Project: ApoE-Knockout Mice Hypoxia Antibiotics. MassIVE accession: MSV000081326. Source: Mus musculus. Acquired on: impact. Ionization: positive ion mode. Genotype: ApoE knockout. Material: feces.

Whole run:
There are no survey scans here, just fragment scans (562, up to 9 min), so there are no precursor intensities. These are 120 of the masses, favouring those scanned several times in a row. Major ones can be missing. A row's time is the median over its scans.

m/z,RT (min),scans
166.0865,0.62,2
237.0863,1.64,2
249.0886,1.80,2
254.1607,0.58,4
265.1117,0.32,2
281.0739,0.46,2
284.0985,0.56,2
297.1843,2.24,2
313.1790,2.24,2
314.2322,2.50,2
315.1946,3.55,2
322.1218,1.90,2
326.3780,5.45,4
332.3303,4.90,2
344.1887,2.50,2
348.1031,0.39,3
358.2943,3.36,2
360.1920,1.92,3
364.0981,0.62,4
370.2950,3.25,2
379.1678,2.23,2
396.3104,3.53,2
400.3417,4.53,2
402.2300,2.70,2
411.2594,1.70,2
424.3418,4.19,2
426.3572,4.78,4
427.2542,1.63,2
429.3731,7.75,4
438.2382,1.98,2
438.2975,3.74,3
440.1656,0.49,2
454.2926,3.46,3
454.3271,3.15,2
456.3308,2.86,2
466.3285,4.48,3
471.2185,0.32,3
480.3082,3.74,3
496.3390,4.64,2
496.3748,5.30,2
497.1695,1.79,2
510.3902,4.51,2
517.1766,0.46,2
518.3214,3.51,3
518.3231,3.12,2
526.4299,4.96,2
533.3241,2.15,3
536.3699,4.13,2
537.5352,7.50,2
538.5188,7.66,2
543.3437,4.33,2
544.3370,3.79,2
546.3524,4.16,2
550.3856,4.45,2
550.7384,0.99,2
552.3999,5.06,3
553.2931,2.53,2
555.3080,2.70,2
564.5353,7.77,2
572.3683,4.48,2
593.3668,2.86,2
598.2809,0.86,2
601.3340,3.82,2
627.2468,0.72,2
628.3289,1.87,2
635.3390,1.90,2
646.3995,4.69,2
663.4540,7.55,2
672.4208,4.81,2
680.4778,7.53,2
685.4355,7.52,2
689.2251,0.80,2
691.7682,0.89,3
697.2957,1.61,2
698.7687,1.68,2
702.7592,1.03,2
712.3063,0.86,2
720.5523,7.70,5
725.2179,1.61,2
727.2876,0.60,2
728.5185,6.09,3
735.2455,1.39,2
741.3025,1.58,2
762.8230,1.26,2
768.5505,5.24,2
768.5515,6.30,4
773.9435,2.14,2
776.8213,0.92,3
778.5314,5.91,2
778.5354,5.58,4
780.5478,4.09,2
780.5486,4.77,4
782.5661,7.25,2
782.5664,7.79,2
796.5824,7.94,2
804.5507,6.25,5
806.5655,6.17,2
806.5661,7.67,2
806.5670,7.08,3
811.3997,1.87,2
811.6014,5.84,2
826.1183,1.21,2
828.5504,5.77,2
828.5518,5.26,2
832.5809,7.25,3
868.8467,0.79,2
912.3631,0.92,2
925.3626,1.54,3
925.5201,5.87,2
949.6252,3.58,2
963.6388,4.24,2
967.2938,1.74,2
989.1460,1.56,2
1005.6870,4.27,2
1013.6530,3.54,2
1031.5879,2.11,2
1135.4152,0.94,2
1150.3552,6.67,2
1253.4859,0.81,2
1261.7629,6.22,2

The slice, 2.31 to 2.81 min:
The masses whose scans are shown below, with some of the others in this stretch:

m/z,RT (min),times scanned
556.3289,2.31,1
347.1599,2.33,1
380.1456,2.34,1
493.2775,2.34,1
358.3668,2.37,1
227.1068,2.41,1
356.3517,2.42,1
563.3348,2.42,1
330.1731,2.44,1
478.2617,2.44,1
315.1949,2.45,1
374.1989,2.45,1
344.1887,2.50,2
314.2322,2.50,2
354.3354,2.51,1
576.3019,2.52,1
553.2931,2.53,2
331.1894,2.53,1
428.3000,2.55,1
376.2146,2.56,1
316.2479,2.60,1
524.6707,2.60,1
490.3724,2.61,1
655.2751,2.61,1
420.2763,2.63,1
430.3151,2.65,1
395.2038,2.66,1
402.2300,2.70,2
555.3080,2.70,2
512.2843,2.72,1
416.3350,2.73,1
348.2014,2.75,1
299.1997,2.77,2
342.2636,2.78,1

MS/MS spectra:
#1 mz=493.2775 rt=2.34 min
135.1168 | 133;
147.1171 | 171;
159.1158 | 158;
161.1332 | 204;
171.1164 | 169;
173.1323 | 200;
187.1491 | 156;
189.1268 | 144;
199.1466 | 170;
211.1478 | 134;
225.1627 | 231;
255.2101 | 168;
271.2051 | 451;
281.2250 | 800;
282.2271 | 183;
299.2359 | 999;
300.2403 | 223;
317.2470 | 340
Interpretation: Best ion formula, uncertain: C27H41O8+. Likely class: Steroids and steroid derivatives.
Structure candidates, most likely first: CC(=O)C1CCC2C3CC=C4CC(OC5OC(C(=O)O)C(O)C(O)C5O)CCC4(C)C3CCC12C as [M+H]+ (in silico), p=9%; 17alpha-hydroxypregnanolone glucuronide, CC(=O)C1(O)CCC2C3CCC4CC(OC5OC(C(=O)O)C(O)C(O)C5O)CCC4(C)C3CCC21C as [M+H-H2O]+, p=3%; something else, p=88%
Annotated peaks: 317.2470: C21H33O2+ loss of C6H8O6; 299.2359: C21H31O+ loss of C6H10O7; 271.2051: C19H27O+; 255.2101: C19H27+; 225.1627: C17H21+; 211.1478: C16H19+; 189.1268: C13H17O+; 173.1323: C13H17+; 171.1164: C13H15+; 161.1332: C12H17+; 159.1158: C12H15+; 147.1171: C11H15+; 135.1168: C10H15+

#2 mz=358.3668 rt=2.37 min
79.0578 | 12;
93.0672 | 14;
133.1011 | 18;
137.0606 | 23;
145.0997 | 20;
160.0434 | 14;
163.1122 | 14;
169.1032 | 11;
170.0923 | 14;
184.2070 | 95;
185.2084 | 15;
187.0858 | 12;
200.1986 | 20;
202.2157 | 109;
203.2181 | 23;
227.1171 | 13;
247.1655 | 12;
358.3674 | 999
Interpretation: Composition C22H48NO2+; not identified further. A better scan would help confirm this.

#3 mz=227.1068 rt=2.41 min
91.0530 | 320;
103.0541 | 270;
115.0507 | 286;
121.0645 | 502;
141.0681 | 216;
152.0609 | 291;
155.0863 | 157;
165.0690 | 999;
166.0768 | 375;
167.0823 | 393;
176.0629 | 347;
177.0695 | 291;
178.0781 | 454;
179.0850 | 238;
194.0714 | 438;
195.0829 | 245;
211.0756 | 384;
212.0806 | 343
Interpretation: C15H15O2+; most likely C15H14O2 as [M+H]+. No structure assigned. A better scan would help confirm this.
Structure candidates for C15H14O2 [M+H]+, most likely first: Pinosylvin methyl ether, COc1cc(O)cc(C=Cc2ccccc2)c1, p=42%; 3-[(E)-2-(4-methoxyphenyl)ethenyl]phenol, COc1ccc(C=Cc2cccc(O)c2)cc1, p=6%; 2-methoxy-4-[(E)-2-phenylethenyl]phenol, COc1cc(C=Cc2ccccc2)ccc1O, p=4%; 3-[(E)-2-(3-methoxyphenyl)ethenyl]phenol, COc1cccc(C=Cc2cccc(O)c2)c1, p=4%; 4-[(E)-2-(3-methoxyphenyl)ethenyl]phenol, COc1cccc(C=Cc2ccc(O)cc2)c1, p=3%; something else, p=41%
Annotated peaks: 211.0756: C14H11O2+ loss of CH4; 179.0850: C14H11+ loss of CH4O2; 178.0781: C14H10+•; 177.0695: C14H9+; 166.0768: C13H10+•; 165.0690: C13H9+ loss of C2H6O2; 155.0863: C12H11+ loss of C3H4O2; 152.0609: C12H8+•; 121.0645: C8H9O+ loss of C7H6O; 103.0541: C8H7+ loss of C7H8O2

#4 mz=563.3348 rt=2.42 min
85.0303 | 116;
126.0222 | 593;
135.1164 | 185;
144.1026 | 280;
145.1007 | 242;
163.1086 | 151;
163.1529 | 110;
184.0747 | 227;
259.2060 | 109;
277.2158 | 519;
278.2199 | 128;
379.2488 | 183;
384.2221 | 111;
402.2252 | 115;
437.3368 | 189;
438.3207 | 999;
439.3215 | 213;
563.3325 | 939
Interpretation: Best ion formula, uncertain: C27H51N2O8S+.
Structure candidates for C27H50N2O8S [M+H]+, most likely first: C[N+](C)(C)CC(CC(=O)[O-])OC(=O)CCCCCCCC=CCCCCCCCC(=O)NCCS(=O)(=O)O (in silico), p=18%; something else, p=82%
Annotated peaks: 563.3325: C27H51N2O8S+ precursor; 438.3207: C25H44NO5+ loss of C2H7NO3S; 437.3368: C25H45N2O4+ loss of C2H6O4S; 402.2252: C20H34O8+•; 379.2488: C22H35O5+; 277.2158: C18H29O2+; 259.2060: C18H27O+; 184.0747: C12H10NO+; 145.1007: C11H13+; 144.1026: C7H14NO2+; 135.1164: C10H15+; 126.0222: C2H8NO3S+

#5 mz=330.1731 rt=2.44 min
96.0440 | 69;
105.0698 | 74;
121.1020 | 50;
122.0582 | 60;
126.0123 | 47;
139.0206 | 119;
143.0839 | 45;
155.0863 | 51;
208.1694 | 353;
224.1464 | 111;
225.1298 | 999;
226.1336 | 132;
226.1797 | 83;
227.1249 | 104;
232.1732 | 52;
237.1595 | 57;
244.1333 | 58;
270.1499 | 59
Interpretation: Best ion formula, uncertain: C16H28NO4S+. A better scan would help confirm this.
Annotated peaks: 244.1333: C15H18NO2+; 232.1732: C12H26NOS+ loss of C4H2O3; 226.1797: C13H24NO2+ loss of C3H4O2S; 225.1298: C13H21OS+ loss of C3H7NO3; 224.1464: C13H22NS+ loss of C3H6O4; 208.1694: C13H22NO+ loss of C3H6O3S; 155.0863: C12H11+; 139.0206: C7H7OS+ loss of C9H21NO3; 121.1020: C9H13+; 105.0698: C8H9+; 96.0440: C5H6NO+

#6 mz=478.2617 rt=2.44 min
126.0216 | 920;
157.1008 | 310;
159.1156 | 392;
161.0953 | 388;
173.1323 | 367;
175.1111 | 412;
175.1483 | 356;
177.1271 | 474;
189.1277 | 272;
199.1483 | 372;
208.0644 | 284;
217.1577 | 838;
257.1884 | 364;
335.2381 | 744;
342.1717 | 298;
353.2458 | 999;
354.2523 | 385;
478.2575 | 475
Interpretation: C26H40NO5S+; most likely C26H39NO5S as [M+H]+. No structure assigned. Likely class: Steroids and steroid derivatives.
Structure candidates, most likely first: CC(CCC(=O)NCCS(=O)(=O)O)C1CCC2C3C=CC4=CC(=O)CCC4(C)C3CCC12C as [M+H]+ (in silico), p=17%; CC(CCC(=O)NCCS(=O)(=O)O)C1CCC2C3C(O)CC4=CC(=O)CCC4(C)C3CCC12C as [M+H-H2O]+, p=6%; something else, p=77%
Annotated peaks: 478.2575: C26H40NO5S+ precursor; 217.1577: C15H21O+; 208.0644: C7H14NO4S+; 199.1483: C15H19+; 189.1277: C13H17O+; 177.1271: C12H17O+; 175.1483: C13H19+; 175.1111: C12H15O+; 173.1323: C13H17+; 161.0953: C11H13O+; 157.1008: C12H13+; 126.0216: C2H8NO3S+

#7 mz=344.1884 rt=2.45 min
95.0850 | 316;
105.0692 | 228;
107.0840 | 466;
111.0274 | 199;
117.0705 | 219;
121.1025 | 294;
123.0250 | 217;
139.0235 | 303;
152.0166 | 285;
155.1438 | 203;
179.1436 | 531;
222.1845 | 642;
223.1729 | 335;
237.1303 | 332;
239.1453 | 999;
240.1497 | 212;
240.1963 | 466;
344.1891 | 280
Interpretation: Best ion formula, uncertain: C17H30NO4S+.
Annotated peaks: 344.1891: C17H30NO4S+ precursor; 240.1963: C14H26NO2+ loss of C3H4O2S; 239.1453: C14H23OS+ loss of C3H7NO3; 237.1303: C14H21OS+ loss of C3H9NO3; 222.1845: C14H24NO+ loss of C3H6O3S; 179.1436: C12H19O+ loss of C5H11NO3S; 155.1438: C10H19O+ loss of C7H11NO3S; 152.0166: C7H6NOS+; 117.0705: C9H9+; 105.0692: C8H9+; 95.0850: C7H11+

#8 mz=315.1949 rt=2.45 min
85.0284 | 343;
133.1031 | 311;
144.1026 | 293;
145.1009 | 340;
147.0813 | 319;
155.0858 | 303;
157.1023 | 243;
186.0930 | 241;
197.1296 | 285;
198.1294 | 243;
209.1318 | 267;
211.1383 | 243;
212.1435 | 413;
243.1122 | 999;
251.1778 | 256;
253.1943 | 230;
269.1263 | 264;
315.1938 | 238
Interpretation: Best ion formula, uncertain: C20H27O3+. Some main peaks are unassigned, so the spectrum may be mixed.

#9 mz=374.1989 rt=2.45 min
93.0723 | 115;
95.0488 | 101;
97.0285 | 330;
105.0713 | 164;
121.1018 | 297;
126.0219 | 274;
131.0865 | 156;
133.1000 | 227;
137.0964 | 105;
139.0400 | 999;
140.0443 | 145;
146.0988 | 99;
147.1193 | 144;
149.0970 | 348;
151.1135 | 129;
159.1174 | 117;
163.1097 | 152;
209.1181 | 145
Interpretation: Small ions: 137.0964 C9H13O+, 97.0285 C5H5O2+, 95.0488 C6H7O+.

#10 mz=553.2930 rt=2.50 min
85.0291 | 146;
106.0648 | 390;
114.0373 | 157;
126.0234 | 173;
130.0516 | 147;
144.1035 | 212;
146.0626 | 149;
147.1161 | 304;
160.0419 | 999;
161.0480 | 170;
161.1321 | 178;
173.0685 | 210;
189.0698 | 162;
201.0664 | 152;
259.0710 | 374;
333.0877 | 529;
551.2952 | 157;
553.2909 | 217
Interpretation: Small ions: 161.1321 C12H17+, 106.0648 C7H8N+.

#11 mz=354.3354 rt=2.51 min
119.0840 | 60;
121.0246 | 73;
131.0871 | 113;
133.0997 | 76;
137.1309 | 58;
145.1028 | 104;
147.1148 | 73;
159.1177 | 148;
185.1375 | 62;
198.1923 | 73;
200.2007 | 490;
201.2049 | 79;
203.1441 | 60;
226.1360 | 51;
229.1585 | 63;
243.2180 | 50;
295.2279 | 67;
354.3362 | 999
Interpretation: Best ion formula, uncertain: C22H44NO2+.

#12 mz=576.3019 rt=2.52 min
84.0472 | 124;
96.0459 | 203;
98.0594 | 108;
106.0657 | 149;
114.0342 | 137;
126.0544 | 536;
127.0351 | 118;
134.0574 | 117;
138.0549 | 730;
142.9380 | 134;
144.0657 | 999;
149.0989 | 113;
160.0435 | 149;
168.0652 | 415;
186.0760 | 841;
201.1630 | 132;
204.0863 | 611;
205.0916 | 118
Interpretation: Best ion formula, uncertain: C27H46NO12+. A better scan would help confirm this.
Annotated peaks: 204.0863: C8H14NO5+; 201.1630: C15H21+; 186.0760: C8H12NO4+; 168.0652: C8H10NO3+; 144.0657: C6H10NO3+; 138.0549: C7H8NO2+; 126.0544: C6H8NO2+; 106.0657: C7H8N+; 98.0594: C5H8NO+

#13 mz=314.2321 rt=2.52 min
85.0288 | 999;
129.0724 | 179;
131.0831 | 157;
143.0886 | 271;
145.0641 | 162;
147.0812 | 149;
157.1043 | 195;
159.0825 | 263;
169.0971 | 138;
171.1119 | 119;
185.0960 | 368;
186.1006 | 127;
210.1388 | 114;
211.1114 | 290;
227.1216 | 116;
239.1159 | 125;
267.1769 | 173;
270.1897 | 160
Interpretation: Best ion formula, uncertain: C17H32NO4+. Some main peaks are unassigned, so the spectrum may be mixed.

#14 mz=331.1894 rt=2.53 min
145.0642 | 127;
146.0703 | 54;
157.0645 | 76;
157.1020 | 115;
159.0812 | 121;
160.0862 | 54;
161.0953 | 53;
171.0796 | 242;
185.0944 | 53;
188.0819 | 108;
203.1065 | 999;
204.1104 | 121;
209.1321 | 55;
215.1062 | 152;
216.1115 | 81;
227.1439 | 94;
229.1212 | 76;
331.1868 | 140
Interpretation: Tentatively 15-Hydroxy-7-oxodehydroabietic acid, CC(C)(O)c1ccc2c(c1)C(=O)CC1C(C)(C(=O)O)CCCC21C (C20H26O4, [M+H]+). Likely class: Prenol lipids.
Structure candidates for C20H26O4 [M+H]+, most likely first: 15-Hydroxy-7-oxodehydroabietic acid, CC(C)(O)c1ccc2c(c1)C(=O)CC1C(C)(C(=O)O)CCCC21C, p=58%; something else, p=42%
Annotated peaks: 331.1868: C20H27O4+ precursor; 229.1212: C15H17O2+ loss of C5H10O2; 215.1062: C14H15O2+ loss of C6H12O2; 209.1321: C16H17+ loss of C4H10O4; 203.1065: C13H15O2+ loss of C7H12O2; 171.0796: C12H11O+ loss of C8H16O3; 161.0953: C11H13O+ loss of C9H14O3; 159.0812: C11H11O+ loss of C9H16O3; 157.1020: C12H13+ loss of C8H14O4; 157.0645: C11H9O+ loss of C9H18O3; 145.0642: C10H9O+ loss of C10H18O3

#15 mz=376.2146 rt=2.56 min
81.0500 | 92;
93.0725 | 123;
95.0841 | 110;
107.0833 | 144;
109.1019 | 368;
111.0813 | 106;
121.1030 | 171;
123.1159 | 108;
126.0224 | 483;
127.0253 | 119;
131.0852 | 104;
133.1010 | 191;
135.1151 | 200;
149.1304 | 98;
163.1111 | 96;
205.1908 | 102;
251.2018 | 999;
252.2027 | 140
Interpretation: Best ion formula, uncertain: C18H34NO5S+.

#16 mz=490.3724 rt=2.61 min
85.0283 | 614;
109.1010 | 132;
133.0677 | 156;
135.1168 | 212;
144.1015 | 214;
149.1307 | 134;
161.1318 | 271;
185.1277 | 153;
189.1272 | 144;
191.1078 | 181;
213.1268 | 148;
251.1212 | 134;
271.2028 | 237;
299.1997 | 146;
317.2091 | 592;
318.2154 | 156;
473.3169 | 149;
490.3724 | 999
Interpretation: Best ion formula, uncertain: C26H52NO7+. A better scan would help confirm this.

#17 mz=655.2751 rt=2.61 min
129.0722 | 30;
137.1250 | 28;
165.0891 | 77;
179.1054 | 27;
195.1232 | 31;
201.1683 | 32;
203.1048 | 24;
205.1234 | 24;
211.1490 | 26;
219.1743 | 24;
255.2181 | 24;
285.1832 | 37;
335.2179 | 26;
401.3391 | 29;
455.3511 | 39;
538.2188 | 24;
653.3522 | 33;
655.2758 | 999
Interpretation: Best ion formula, uncertain: C36H39N4O8+.

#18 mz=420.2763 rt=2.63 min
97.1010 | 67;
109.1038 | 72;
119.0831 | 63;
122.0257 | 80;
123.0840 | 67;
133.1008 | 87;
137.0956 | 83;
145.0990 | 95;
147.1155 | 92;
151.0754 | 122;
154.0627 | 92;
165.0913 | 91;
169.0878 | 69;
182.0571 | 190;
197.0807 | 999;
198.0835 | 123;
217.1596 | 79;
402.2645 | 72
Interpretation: Small ions: 165.0913 C10H13O2+, 151.0754 C9H11O2+, 137.0956 C9H13O+, 133.1008 C10H13+, 97.1010 C7H13+. Ranked ion formulas (unconfirmed): C21H42NO5S+ 0.17.

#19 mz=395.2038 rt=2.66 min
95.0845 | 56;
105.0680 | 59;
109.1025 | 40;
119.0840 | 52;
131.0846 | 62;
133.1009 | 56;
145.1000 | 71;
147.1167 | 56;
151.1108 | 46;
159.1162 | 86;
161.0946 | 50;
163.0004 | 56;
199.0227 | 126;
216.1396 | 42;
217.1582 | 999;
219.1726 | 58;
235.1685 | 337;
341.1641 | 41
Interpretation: Best ion formula, uncertain: C19H32NaO7+. A better scan would help confirm this.
Annotated peaks: 235.1685: C15H23O2+ loss of C4H9NaO5; 219.1726: C13H24NaO+ loss of C6H8O6; 217.1582: C15H21O+; 199.0227: C8H7O6+; 163.0004: C6H4NaO4+; 159.1162: C12H15+; 151.1108: C10H15O+; 147.1167: C11H15+; 145.1000: C11H13+; 133.1009: C10H13+; 131.0846: C10H11+; 95.0845: C7H11+

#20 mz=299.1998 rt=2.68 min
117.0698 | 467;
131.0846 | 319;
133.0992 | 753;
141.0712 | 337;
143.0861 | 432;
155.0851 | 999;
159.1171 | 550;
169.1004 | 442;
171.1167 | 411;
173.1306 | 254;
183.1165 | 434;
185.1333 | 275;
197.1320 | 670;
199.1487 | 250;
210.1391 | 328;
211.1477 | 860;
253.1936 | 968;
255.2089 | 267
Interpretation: C20H27O2+; most likely C20H26O2 as [M+H]+. No structure assigned. Likely class: Prenol lipids.
Structure candidates, most likely first: CC(C)c1ccc2c(c1)C(O)CC1C(C)(C(=O)O)CCCC21C as [M+H-H2O]+, p=17%; CC(C)c1ccc2c(c1)CC=C1C(C)(C(=O)O)CCCC12C as [M+H]+, p=5%; CC(C)c1ccc2c(c1)CC1OC(=O)C3(C)CCCC2(C)C13 as [M+H]+, p=5%; something else, p=73%
Annotated peaks: 211.1477: C16H19+ loss of C4H8O2; 199.1487: C15H19+ loss of C5H8O2; 197.1320: C15H17+ loss of C5H10O2; 183.1165: C14H15+ loss of C6H12O2; 171.1167: C13H15+ loss of C7H12O2; 169.1004: C13H13+ loss of C7H14O2; 159.1171: C12H15+ loss of C8H12O2; 155.0851: C12H11+ loss of C8H16O2; 143.0861: C11H11+ loss of C9H16O2; 131.0846: C10H11+ loss of C10H16O2; 117.0698: C9H9+ loss of C11H18O2

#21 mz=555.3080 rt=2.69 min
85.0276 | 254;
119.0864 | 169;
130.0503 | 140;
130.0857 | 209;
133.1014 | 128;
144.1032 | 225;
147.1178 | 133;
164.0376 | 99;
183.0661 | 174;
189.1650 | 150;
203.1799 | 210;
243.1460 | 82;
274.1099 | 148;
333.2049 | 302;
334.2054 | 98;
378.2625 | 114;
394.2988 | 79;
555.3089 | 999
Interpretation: Best ion formula, uncertain: C28H47N2O7S+. A better scan would help confirm this.
Annotated peaks: 555.3089: C28H47N2O7S+ precursor; 378.2625: C22H36NO4+ loss of C6H11NO3S; 333.2049: C20H29O4+; 274.1099: C12H20NO4S+; 203.1799: C15H23+; 164.0376: C5H10NO3S+; 133.1014: C10H13+; 130.0857: C6H12NO2+; 130.0503: C5H8NO3+; 85.0276: C4H5O2+

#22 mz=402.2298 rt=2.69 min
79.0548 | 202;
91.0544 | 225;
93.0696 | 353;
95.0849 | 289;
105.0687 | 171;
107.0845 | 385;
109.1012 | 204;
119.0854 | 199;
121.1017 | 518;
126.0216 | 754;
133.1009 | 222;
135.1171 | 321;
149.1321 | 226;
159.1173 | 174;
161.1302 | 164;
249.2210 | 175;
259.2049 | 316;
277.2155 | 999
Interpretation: A weak lead: FA 18:3;O amide of taurine, C20H35NO5S, [M+H]+.
Annotated peaks: 277.2155: C18H29O2+ loss of C2H7NO3S; 259.2049: C18H27O+; 249.2210: C17H29O+ loss of C3H7NO4S; 159.1173: C12H15+; 149.1321: C11H17+; 135.1171: C10H15+; 133.1009: C10H13+; 126.0216: C2H8NO3S+; 121.1017: C9H13+; 119.0854: C9H11+; 109.1012: C8H13+; 107.0845: C8H11+; 95.0849: C7H11+; 93.0696: C7H9+; 91.0544: C7H7+; 79.0548: C6H7+

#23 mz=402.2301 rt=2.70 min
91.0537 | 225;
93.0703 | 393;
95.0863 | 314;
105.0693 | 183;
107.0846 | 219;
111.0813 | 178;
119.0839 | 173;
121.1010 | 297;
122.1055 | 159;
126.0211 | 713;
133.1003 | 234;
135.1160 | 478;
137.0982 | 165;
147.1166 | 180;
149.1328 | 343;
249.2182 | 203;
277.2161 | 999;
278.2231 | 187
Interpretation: A weak lead: FA 18:3;O amide of taurine, C20H35NO5S, [M+H]+.
Annotated peaks: 278.2231: C18H30O2+•; 277.2161: C18H29O2+ loss of C2H7NO3S; 149.1328: C11H17+; 147.1166: C11H15+; 135.1160: C10H15+; 133.1003: C10H13+; 126.0211: C2H8NO3S+; 121.1010: C9H13+; 111.0813: C7H11O+; 107.0846: C8H11+; 105.0693: C8H9+; 95.0863: C7H11+; 93.0703: C7H9+; 91.0537: C7H7+

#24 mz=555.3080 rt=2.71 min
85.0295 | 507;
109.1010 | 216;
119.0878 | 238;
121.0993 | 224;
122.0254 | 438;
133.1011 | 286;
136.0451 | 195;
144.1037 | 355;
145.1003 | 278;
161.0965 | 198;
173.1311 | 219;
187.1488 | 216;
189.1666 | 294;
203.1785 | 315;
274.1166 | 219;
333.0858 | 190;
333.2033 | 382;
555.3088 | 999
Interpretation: Best ion formula, uncertain: C28H47N2O7S+. A better scan would help confirm this.

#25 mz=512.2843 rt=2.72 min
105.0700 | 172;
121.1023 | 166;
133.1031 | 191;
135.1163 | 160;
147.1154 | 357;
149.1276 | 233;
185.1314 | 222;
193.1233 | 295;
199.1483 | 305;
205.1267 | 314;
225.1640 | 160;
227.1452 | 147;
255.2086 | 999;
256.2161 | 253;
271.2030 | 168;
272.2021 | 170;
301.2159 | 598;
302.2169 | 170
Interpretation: C26H42NO9+; most likely C26H38O9 as [M+NH4]+. No structure assigned.

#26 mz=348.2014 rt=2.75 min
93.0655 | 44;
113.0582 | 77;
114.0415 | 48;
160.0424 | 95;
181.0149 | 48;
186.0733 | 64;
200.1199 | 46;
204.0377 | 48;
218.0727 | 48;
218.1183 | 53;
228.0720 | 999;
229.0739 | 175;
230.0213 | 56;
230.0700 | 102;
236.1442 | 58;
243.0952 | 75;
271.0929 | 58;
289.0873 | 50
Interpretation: Best ion formula, uncertain: C16H30NO7+. A better scan would help confirm this. Some main peaks are unassigned, so the spectrum may be mixed.

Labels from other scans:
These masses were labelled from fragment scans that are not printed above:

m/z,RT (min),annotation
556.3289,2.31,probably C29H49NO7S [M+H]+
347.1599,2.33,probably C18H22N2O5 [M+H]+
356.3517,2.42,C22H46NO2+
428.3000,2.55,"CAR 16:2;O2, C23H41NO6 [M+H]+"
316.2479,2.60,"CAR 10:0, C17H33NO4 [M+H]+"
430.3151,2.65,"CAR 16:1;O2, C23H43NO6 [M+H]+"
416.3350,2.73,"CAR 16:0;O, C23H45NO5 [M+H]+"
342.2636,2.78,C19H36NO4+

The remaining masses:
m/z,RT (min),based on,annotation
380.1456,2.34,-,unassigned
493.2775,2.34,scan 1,tentatively C27H41O8+
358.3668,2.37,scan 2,probably C22H48NO2+
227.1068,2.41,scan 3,probably C15H14O2 [M+H]+
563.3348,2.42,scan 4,tentatively C27H51N2O8S+
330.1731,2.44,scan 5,tentatively C16H28NO4S+
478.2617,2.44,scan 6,probably C26H39NO5S [M+H]+
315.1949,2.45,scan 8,tentatively C20H27O3+ (the spectrum may be mixed)
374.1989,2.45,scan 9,unassigned
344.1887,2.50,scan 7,tentatively C17H30NO4S+
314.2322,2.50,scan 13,tentatively C17H32NO4+ (the spectrum may be mixed)
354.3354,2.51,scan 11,tentatively C22H44NO2+
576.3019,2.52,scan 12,tentatively C27H46NO12+
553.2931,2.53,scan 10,unassigned
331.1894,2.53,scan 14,"tentatively 15-Hydroxy-7-oxodehydroabietic acid, C20H26O4 [M+H]+"
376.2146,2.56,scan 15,tentatively C18H34NO5S+
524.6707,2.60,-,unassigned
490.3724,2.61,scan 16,tentatively C26H52NO7+
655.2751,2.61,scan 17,tentatively C36H39N4O8+
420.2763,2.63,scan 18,unassigned
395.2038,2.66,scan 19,tentatively C19H32NaO7+
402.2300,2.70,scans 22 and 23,"tentatively FA 18:3;O amide of taurine, C20H35NO5S [M+H]+"
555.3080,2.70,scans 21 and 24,tentatively C28H47N2O7S+
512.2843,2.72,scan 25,probably C26H38O9 [M+NH4]+
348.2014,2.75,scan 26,tentatively C16H30NO7+ (the spectrum may be mixed)
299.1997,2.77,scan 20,probably C20H26O2 [M+H]+